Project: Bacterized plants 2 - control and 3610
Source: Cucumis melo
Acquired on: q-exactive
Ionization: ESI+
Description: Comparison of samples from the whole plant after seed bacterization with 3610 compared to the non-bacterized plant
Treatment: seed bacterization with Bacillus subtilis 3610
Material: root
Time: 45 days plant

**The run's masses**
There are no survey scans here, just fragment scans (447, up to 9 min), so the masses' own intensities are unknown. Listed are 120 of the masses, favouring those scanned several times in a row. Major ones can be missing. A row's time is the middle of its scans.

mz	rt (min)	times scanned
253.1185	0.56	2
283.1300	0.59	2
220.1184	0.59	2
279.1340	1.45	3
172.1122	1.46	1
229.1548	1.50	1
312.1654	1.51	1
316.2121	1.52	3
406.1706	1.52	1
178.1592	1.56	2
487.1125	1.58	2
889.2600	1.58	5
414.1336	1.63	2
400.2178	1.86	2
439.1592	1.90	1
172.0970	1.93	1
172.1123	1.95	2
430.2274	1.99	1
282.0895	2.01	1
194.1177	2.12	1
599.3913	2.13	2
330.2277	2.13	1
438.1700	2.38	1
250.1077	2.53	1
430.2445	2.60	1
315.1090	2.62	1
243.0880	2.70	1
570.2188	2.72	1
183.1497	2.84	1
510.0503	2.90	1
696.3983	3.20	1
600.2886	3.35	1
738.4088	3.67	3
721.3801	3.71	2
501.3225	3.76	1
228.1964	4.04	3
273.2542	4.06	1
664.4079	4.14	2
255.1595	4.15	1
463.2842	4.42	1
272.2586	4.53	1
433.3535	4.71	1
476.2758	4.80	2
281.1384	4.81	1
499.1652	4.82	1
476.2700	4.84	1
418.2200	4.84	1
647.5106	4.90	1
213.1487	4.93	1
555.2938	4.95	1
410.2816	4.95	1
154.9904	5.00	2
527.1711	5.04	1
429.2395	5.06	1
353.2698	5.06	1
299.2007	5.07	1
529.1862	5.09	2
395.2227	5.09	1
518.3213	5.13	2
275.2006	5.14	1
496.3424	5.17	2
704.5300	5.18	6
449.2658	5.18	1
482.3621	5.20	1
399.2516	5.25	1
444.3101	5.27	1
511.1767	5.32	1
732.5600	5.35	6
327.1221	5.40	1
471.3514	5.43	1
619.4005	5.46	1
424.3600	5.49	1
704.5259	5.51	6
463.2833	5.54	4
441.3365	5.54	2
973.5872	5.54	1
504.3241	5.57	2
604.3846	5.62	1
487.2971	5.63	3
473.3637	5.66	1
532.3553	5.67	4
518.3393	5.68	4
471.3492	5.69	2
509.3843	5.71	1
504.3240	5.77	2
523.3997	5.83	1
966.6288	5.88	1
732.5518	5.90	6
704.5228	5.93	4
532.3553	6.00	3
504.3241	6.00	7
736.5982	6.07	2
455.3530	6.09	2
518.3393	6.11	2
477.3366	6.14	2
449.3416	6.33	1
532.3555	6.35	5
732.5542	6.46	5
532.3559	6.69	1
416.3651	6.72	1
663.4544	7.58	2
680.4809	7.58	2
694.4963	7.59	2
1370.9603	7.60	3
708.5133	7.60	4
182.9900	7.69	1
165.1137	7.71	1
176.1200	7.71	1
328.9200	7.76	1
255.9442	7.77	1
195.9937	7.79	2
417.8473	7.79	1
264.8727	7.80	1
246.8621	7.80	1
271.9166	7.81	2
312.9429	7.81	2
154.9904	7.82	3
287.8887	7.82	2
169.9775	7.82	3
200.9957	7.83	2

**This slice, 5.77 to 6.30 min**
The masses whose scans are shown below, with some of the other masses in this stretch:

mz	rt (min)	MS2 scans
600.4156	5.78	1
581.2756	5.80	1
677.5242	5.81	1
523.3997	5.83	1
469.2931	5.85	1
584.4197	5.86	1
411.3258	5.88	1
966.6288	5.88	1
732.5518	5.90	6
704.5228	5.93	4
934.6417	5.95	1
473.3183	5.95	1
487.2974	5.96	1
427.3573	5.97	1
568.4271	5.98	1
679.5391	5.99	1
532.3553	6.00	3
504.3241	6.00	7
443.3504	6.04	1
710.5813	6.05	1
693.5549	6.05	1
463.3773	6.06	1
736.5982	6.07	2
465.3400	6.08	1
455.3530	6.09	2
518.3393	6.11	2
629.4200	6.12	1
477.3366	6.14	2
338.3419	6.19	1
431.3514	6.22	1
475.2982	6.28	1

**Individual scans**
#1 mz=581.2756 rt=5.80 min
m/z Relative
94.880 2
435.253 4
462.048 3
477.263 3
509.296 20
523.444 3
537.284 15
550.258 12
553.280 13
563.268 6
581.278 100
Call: Ion formula probably C34H37N4O5+. Confidence 0.59.
Assigned peaks: 581.278 = C34H37N4O5+ precursor; 563.268 = C34H35N4O4+ (H2O lost); 553.280 = C33H37N4O4+ (CO lost); 550.258 = C33H34N4O4+•; 537.284 = C33H37N4O3+ (CO2 lost)

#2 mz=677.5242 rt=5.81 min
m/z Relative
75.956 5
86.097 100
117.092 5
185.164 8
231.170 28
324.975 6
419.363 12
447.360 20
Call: Small ions: 86.097 C5H12N+. Ranked ion formulas (unconfirmed): C36H74N2O7P+, score 0.31.

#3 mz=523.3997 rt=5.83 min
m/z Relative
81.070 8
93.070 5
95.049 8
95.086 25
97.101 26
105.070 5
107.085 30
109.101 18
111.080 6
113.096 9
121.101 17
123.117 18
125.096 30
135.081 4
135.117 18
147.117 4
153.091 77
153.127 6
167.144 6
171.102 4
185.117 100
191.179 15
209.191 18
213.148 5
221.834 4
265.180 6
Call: Ion formula probably C31H55O6+. Another ion of the same compound would help confirm this. Confidence 0.70.
Assigned peaks: 265.180 = C16H25O3+; 213.148 = C12H21O3+; 209.191 = C14H25O+; 191.179 = C14H23+; 185.117 = C10H17O3+; 171.102 = C9H15O3+; 167.144 = C11H19O+; 153.127 = C10H17O+; 153.091 = C9H13O2+; 147.117 = C11H15+; 135.117 = C10H15+; 135.081 = C9H11O+; 125.096 = C8H13O+; 123.117 = C9H15+; 121.101 = C9H13+; 113.096 = C7H13O+; 111.080 = C7H11O+; 109.101 = C8H13+; 107.085 = C8H11+; 105.070 = C8H9+; 97.101 = C7H13+; 95.086 = C7H11+; 95.049 = C6H7O+; 93.070 = C7H9+; 81.070 = C6H9+

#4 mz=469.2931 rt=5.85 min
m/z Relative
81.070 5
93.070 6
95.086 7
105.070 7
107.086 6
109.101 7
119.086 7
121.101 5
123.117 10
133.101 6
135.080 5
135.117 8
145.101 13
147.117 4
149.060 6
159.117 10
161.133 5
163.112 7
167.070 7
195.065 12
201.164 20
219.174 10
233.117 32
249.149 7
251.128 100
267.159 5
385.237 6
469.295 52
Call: Ion formula C29H41O5+; adduct and structure open. Confidence 0.92.
Assigned peaks: 469.295 = C29H41O5+ precursor; 385.237 = C24H33O4+ (C5H8O lost); 267.159 = C15H23O4+; 251.128 = C14H19O4+; 249.149 = C15H21O3+; 233.117 = C14H17O3+; 219.174 = C15H23O+; 201.164 = C15H21+; 195.065 = C10H11O4+; 167.070 = C9H11O3+; 163.112 = C11H15O+; 161.133 = C12H17+; 159.117 = C12H15+; 149.060 = C9H9O2+; 147.117 = C11H15+; 145.101 = C11H13+; 135.117 = C10H15+; 135.080 = C9H11O+; 133.101 = C10H13+; 123.117 = C9H15+; 121.101 = C9H13+; 119.086 = C9H11+; 109.101 = C8H13+; 107.086 = C8H11+; 105.070 = C8H9+; 95.086 = C7H11+; 93.070 = C7H9+; 81.070 = C6H9+

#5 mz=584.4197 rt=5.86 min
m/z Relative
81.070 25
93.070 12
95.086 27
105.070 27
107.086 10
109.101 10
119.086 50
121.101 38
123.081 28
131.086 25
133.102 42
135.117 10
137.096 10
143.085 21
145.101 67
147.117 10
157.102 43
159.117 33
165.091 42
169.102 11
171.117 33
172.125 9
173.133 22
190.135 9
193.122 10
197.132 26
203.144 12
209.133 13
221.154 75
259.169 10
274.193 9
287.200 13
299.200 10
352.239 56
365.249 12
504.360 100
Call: Small ions: 173.133 C13H17+, 171.117 C13H15+, 169.102 C13H13+, 159.117 C12H15+, 157.102 C12H13+, 147.117 C11H15+, 145.101 C11H13+, 143.085 C11H11+, 135.117 C10H15+, 133.102 C10H13+, 131.086 C10H11+, 121.101 C9H13+, 119.086 C9H11+, 109.101 C8H13+, 107.086 C8H11+, 105.070 C8H9+, 95.086 C7H11+, 93.070 C7H9+, 81.070 C6H9+.

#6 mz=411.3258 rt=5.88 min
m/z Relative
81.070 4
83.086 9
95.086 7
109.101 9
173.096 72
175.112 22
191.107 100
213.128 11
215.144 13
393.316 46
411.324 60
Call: Ion formula C28H43O2+; adduct and structure open. Confidence 1.00. Likely class: Steroids and steroid derivatives.
Assigned peaks: 411.324 = C28H43O2+ precursor; 393.316 = C28H41O+ (H2O lost); 215.144 = C15H19O+; 213.128 = C15H17O+; 191.107 = C12H15O2+; 175.112 = C12H15O+; 173.096 = C12H13O+; 109.101 = C8H13+; 95.086 = C7H11+; 83.086 = C6H11+; 81.070 = C6H9+

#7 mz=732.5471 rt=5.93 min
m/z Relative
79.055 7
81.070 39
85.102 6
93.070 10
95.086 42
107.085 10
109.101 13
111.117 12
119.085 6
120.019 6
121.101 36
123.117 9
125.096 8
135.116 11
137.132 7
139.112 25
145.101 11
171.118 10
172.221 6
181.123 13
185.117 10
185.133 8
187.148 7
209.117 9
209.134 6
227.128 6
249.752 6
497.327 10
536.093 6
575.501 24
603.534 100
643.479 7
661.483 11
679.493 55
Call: Ion formula probably C40H77NO8P+. What was isolated is the M+2 isotope of that ion. Confidence 0.55.

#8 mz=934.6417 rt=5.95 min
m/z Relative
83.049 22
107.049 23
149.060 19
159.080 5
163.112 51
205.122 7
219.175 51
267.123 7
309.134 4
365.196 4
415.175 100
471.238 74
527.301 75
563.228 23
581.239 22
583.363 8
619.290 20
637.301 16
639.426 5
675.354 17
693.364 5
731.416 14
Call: [M+NH4]+ of C56H84O10, probably CC(C)(C)c1cc(CCC(=O)OCC(CO)(COC(=O)CCc2cc(C(C)(C)C)c(O)c(C(C)(C)C)c2)COC(=O)CCc2cc(C(C)(C)C)c(O)c(C(C)(C)C)c2)cc(C(C)(C)C)c1O. Confidence 0.75.
Assigned peaks: 693.364 = C40H53O10+; 639.426 = C39H59O7+; 637.301 = C36H45O10+; 583.363 = C35H51O7+; 581.239 = C32H37O10+; 527.301 = C31H43O7+; 471.238 = C27H35O7+; 415.175 = C23H27O7+; 365.196 = C20H29O6+; 309.134 = C16H21O6+; 267.123 = C14H19O5+; 219.175 = C15H23O+ from *Cc1cc(C(C)(C)C)c(O)c(C(C)(C)C)c1; 205.122 = C13H17O2+; 163.112 = C11H15O+; 159.080 = C11H11O+; 149.060 = C9H9O2+; 107.049 = C7H7O+ hydroxybenzyl; 83.049 = C5H7O+
Candidates for C56H84O10 [M+NH4]+, with the chance of each: CC(C)(C)c1cc(CCC(=O)OCC(CO)(COC(=O)CCc2cc(C(C)(C)C)c(O)c(C(C)(C)C)c2)COC(=O)CCc2cc(C(C)(C)C)c(O)c(C(C)(C)C)c2)cc(C(C)(C)C)c1O, p=75%; not listed, p=25%

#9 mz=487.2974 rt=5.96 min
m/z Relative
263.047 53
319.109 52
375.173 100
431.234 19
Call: [M+H]+ of C29H43O4P; best candidate, uncertain: CC(C)(C)c1cc2c(c(C(C)(C)C)c1)OP(=O)(O)Oc1c(cc(C(C)(C)C)cc1C(C)(C)C)C2. Confidence 0.54.
Assigned peaks: 431.234 = C25H36O4P+ (C4H8 lost); 375.173 = C21H28O4P+; 319.109 = C17H20O4P+; 263.047 = C13H12O4P+
Candidates for C29H43O4P [M+H]+, with the chance of each: CC(C)(C)c1cc2c(c(C(C)(C)C)c1)OP(=O)(O)Oc1c(cc(C(C)(C)C)cc1C(C)(C)C)C2, p=54%; CC(C)(C)c1ccc2c(C(C)(C)C)c1Cc1c(C(C)(C)C)ccc(c1C(C)(C)C)OP(=O)(O)O2, p=4%; COP1(=O)Oc2c(cc(C(C)(C)C)cc2C(C)(C)C)-c2cc(C(C)(C)C)cc(C(C)(C)C)c2O1, p=4%; CC(C)(C)c1cc2c(c(C(C)(C)C)c1)Cc1c(cc(C(C)(C)C)cc1C(C)(C)C)OP(=O)(O)O2, p=4%; not listed, p=34%

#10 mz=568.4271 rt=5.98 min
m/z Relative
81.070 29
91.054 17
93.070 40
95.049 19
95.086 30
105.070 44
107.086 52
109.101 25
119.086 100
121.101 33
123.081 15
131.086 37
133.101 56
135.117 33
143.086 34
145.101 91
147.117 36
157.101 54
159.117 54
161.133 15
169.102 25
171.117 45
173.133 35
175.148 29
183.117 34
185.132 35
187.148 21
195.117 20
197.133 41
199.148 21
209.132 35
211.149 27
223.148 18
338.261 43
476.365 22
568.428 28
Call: Small ions: 173.133 C13H17+, 171.117 C13H15+, 169.102 C13H13+, 161.133 C12H17+, 159.117 C12H15+, 157.101 C12H13+, 147.117 C11H15+, 145.101 C11H13+, 143.086 C11H11+, 135.117 C10H15+, 133.101 C10H13+, 131.086 C10H11+, 121.101 C9H13+, 119.086 C9H11+, 109.101 C8H13+, 107.086 C8H11+, 105.070 C8H9+, 95.086 C7H11+, 93.070 C7H9+, 91.054 C7H7+, 81.070 C6H9+.

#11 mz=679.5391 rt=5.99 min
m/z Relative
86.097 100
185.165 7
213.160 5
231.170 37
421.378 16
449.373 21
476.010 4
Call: Ion formula probably C38H71N4O6+. Confidence 0.80.
Assigned peaks: 231.170 = C11H23N2O3+; 213.160 = C11H21N2O2+; 185.165 = C10H21N2O+; 86.097 = C5H12N+

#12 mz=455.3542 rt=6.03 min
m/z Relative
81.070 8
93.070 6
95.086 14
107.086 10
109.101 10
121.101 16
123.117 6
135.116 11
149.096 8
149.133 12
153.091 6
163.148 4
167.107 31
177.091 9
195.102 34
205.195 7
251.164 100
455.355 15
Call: Ion formula C30H47O3+; adduct and structure open. Confidence 1.00.
Assigned peaks: 455.355 = C30H47O3+ precursor; 251.164 = C15H23O3+; 205.195 = C15H25+; 195.102 = C11H15O3+; 177.091 = C11H13O2+; 167.107 = C10H15O2+; 163.148 = C12H19+; 153.091 = C9H13O2+; 149.133 = C11H17+; 149.096 = C10H13O+; 135.116 = C10H15+; 123.117 = C9H15+; 121.101 = C9H13+; 109.101 = C8H13+; 107.086 = C8H11+; 95.086 = C7H11+; 93.070 = C7H9+; 81.070 = C6H9+
Candidates for C30H46O3 [M+H]+, with the chance of each: CC1=CCCC2(CC(CC(C)C)C3=C(O2)C(C)(C)C(=O)C(C)(C)C3=O)C2CC(C)(C)C2CC1, p=20%; C=C1CCCC2(C)OC3=C(C(=O)C(C)(C)C(=O)C3(C)C)C(CC(C)C)C2CC2C1CC2(C)C, p=16%; CC(C)CC1C2=C(OC3(C)C=C4C(C(C)C)CCC(C)C4CC13)C(C)(C)C(=O)C(C)(C)C2=O, p=12%; C=C1CCC2C(CC(C)C)C3=C(OC2(C)CCC2C1CC2(C)C)C(C)(C)C(=O)C(C)(C)C3=O, p=7%; not listed, p=45%

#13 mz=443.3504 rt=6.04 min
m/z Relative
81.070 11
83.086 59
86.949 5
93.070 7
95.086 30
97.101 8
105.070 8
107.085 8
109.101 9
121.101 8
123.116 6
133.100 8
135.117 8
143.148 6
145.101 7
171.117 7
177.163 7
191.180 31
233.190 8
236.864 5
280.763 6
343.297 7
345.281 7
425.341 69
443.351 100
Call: Ion formula probably C29H47O3+. A better scan would help confirm this. Confidence 0.88.
Assigned peaks: 443.351 = C29H47O3+ precursor; 425.341 = C29H45O2+ (H2O lost); 345.281 = C23H37O2+ (C6H10O lost); 233.190 = C16H25O+; 191.180 = C14H23+; 177.163 = C13H21+; 171.117 = C13H15+; 145.101 = C11H13+; 135.117 = C10H15+; 133.100 = C10H13+; 123.116 = C9H15+; 121.101 = C9H13+; 109.101 = C8H13+; 107.085 = C8H11+; 105.070 = C8H9+; 97.101 = C7H13+; 95.086 = C7H11+; 93.070 = C7H9+; 83.086 = C6H11+; 81.070 = C6H9+

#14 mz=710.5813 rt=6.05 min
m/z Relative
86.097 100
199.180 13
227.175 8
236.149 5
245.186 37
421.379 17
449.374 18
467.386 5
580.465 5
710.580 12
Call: Ion formula probably C39H76N5O6+. Confidence 0.62.
Assigned peaks: 710.580 = C39H76N5O6+ precursor; 580.465 = C33H62N3O5+; 467.386 = C27H51N2O4+; 449.374 = C27H49N2O3+; 421.379 = C26H49N2O2+; 245.186 = C12H25N2O3+; 227.175 = C12H23N2O2+; 199.180 = C11H23N2O+; 86.097 = C5H12N+
Candidates for C39H72N4O6 [M+NH4]+, with the chance of each: CCCCCCCCCCCCC1CC(=O)NC(CC(C)C)C(=O)NC(CC(C)C)C(=O)NC(CC(C)C)C(=O)NC(CC(C)C)C(=O)O1 (in silico), p=10%; not listed, p=90%

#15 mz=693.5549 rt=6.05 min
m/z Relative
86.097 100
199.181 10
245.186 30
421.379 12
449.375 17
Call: Ion C39H73N4O6+, likely [M+H]+ of C39H72N4O6; structure open. Confidence 0.94. Likely class: Peptidomimetics.
Assigned peaks: 449.375 = C27H49N2O3+; 421.379 = C26H49N2O2+; 245.186 = C12H25N2O3+; 199.181 = C11H23N2O+; 86.097 = C5H12N+

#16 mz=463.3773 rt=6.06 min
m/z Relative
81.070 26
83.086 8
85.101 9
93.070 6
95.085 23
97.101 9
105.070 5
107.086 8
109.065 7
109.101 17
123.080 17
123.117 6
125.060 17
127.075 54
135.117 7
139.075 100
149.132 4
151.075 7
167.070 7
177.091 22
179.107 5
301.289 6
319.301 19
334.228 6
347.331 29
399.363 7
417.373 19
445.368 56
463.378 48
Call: Ion C29H51O4+, likely [M+H]+ of C29H50O4; structure open. Confidence 0.88.
Assigned peaks: 463.378 = C29H51O4+ precursor; 445.368 = C29H49O3+ (H2O lost); 417.373 = C28H49O2+ (CH2O2 lost); 399.363 = C28H47O+ (CH2O2 + H2O lost); 347.331 = C24H43O+; 319.301 = C22H39O+; 301.289 = C22H37+; 179.107 = C11H15O2+; 177.091 = C11H13O2+; 167.070 = C9H11O3+; 151.075 = C9H11O2+; 149.132 = C11H17+; 139.075 = C8H11O2+; 135.117 = C10H15+; 127.075 = C7H11O2+; 125.060 = C7H9O2+; 123.117 = C9H15+; 123.080 = C8H11O+; 109.101 = C8H13+; 109.065 = C7H9O+; 107.086 = C8H11+; 105.070 = C8H9+; 97.101 = C7H13+; 95.085 = C7H11+; 93.070 = C7H9+; 85.101 = C6H13+; 83.086 = C6H11+; 81.070 = C6H9+
Candidates for C29H50O4 [M+H]+, with the chance of each: Alpha-Tocospiro A, CC(=O)C1(O)C(C)=C(C)C(=O)C12CCC(C)(CCCC(C)CCCC(C)CCCC(C)C)O2, p=15%; CC(=O)C12OC(C)(CCCC(C)CCCC(C)CCCC(C)C)CCC1(O)C(=O)C(C)=C2C, p=9%; CC1=C(CCC(C)(O)CCCC(C)CCCC(C)CCCC(C)C)C(=O)C2(C)OC2(C)C1=O, p=5%; CC1=C(C)C(=O)C2(C)OC(C)(CCCC(C)CCCC(C)CCCC(C)C)CCC2(O)C1=O, p=4%; CC1=C(C)C(=O)C2(CCC(C)(O)CCCC(C)CCCC(C)CCCC(C)C)OC2(C)C1=O, p=4%; not listed, p=63%

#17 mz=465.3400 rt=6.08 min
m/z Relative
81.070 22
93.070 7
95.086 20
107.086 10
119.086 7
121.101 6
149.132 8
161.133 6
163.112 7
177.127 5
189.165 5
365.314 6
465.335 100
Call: Small ions: 161.133 C12H17+, 149.132 C11H17+, 121.101 C9H13+, 119.086 C9H11+, 107.086 C8H11+, 95.086 C7H11+, 93.070 C7H9+, 81.070 C6H9+. Ranked ion formulas (unconfirmed): C31H45O3+, score 0.18; C24H49O8+, score 0.12.

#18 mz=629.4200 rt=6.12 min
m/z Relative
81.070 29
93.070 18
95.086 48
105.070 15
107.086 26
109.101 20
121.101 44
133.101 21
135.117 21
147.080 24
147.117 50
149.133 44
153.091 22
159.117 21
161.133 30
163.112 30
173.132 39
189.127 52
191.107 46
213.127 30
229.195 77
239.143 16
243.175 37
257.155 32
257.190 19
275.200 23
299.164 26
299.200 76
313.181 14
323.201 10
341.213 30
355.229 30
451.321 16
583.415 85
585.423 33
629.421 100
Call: Ion formula probably C41H57O5+. Confidence 0.76.
Assigned peaks: 629.421 = C41H57O5+ precursor; 583.415 = C40H55O3+ (CH2O2 lost); 451.321 = C30H43O3+; 355.229 = C23H31O3+; 341.213 = C22H29O3+; 323.201 = C22H27O2+; 313.181 = C20H25O3+; 299.200 = C20H27O2+; 299.164 = C19H23O3+; 275.200 = C18H27O2+; 257.190 = C18H25O+; 257.155 = C17H21O2+; 243.175 = C17H23O+; 239.143 = C17H19O+; 229.195 = C17H25+; 213.127 = C15H17O+; 191.107 = C12H15O2+; 189.127 = C13H17O+; 173.132 = C13H17+; 163.112 = C11H15O+; 161.133 = C12H17+; 159.117 = C12H15+; 153.091 = C9H13O2+; 149.133 = C11H17+; 147.117 = C11H15+; 147.080 = C10H11O+; 135.117 = C10H15+; 133.101 = C10H13+; 121.101 = C9H13+; 109.101 = C8H13+; 107.086 = C8H11+; 105.070 = C8H9+; 95.086 = C7H11+; 93.070 = C7H9+; 81.070 = C6H9+

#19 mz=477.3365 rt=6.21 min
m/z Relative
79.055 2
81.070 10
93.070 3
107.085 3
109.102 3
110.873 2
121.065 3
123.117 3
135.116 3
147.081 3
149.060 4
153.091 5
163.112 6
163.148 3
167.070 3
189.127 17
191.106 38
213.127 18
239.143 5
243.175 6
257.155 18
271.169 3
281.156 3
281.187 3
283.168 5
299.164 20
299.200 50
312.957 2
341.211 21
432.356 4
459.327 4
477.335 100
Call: Ion formula probably C30H46NaO3+. Another ion of the same compound would help confirm this. Confidence 0.80.
Assigned peaks: 477.335 = C30H46NaO3+ precursor; 281.187 = C18H26NaO+; 281.156 = C19H21O2+; 271.169 = C18H23O2+; 257.155 = C17H21O2+; 243.175 = C17H23O+; 239.143 = C17H19O+; 213.127 = C15H17O+; 191.106 = C12H15O2+; 189.127 = C13H17O+; 167.070 = C9H11O3+; 163.148 = C12H19+; 163.112 = C11H15O+; 153.091 = C9H13O2+; 149.060 = C9H9O2+; 147.081 = C10H11O+; 135.116 = C10H15+; 123.117 = C9H15+; 121.065 = C8H9O+; 109.102 = C8H13+; 107.085 = C8H11+; 93.070 = C7H9+; 81.070 = C6H9+; 79.055 = C6H7+

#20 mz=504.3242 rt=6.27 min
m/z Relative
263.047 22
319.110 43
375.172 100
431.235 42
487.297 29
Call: This mass peaks at the same time as that of scan 9, and together they fit one molecule, C29H43O4P, as [M+H]+ there and [M+NH4]+ here. [M+NH4]+ of C29H43O4P; best candidate, uncertain: CC(C)(C)c1cc2c(c(C(C)(C)C)c1)OP(=O)(O)Oc1c(cc(C(C)(C)C)cc1C(C)(C)C)C2. Confidence 0.63.
Assigned peaks: 487.297 = C29H44O4P+ (NH3 lost); 431.235 = C25H36O4P+ (C4H11N lost); 375.172 = C21H28O4P+; 319.110 = C17H20O4P+; 263.047 = C13H12O4P+
Candidates for C29H43O4P [M+NH4]+, with the chance of each: CC(C)(C)c1cc2c(c(C(C)(C)C)c1)OP(=O)(O)Oc1c(cc(C(C)(C)C)cc1C(C)(C)C)C2, p=63%; not listed, p=37%

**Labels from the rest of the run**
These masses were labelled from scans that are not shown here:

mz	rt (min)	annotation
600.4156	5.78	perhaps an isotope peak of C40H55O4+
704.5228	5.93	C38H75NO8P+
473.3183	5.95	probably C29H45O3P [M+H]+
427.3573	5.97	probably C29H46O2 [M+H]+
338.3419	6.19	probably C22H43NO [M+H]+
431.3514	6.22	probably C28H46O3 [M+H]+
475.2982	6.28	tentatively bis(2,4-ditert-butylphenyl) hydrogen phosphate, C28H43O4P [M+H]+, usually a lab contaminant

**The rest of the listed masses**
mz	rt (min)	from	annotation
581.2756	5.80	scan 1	tentatively C34H37N4O5+
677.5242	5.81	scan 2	not assigned
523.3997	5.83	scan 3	tentatively C31H55O6+
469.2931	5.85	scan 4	C29H41O5+
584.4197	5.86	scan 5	not assigned
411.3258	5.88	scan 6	C28H43O2+
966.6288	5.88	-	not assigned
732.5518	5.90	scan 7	perhaps an isotope peak of C40H77NO8P+
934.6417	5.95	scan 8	likely CC(C)(C)c1cc(CCC(=O)OCC(CO)(COC(=O)CCc2cc(C(C)(C)C)c(O)c(C(C)(C)C)c2)COC(=O)CCc2cc(C(C)(C)C)c(O)c(C(C)(C)C)c2)cc(C(C)(C)C)c1O, C56H84O10 [M+NH4]+, usually a lab contaminant
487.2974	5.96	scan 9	tentatively CC(C)(C)c1cc2c(c(C(C)(C)C)c1)OP(=O)(O)Oc1c(cc(C(C)(C)C)cc1C(C)(C)C)C2, C29H43O4P [M+H]+, usually a lab contaminant
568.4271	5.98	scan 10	not assigned
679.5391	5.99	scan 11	tentatively C38H71N4O6+
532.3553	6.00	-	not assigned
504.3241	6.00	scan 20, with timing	probably [M+NH4]+ of the molecule that gives 487.2974 (C29H43O4P), usually a lab contaminant
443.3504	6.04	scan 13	tentatively C29H47O3+
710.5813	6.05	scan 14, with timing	probably [M+NH4]+ of the molecule that gives 693.5549 (C39H72N4O6)
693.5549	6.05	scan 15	probably C39H72N4O6 [M+H]+
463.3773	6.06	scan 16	probably C29H50O4 [M+H]+
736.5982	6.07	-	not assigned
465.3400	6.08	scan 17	not assigned
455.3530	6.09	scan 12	C30H47O3+
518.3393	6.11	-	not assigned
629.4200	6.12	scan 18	tentatively C41H57O5+
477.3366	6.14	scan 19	tentatively C30H46NaO3+

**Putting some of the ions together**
- At 5.96 min, 2 masses probably come from one molecule, tentatively CC(C)(C)c1cc2c(c(C(C)(C)C)c1)OP(=O)(O)Oc1c(cc(C(C)(C)C)cc1C(C)(C)C)C2 (C29H43O4P), usually a lab contaminant: 487.2974 [M+H]+ and 504.3241 [M+NH4]+.
- At 6.05 min, 2 masses probably come from one molecule, C39H72N4O6: 693.5549 [M+H]+ and 710.5813 [M+NH4]+.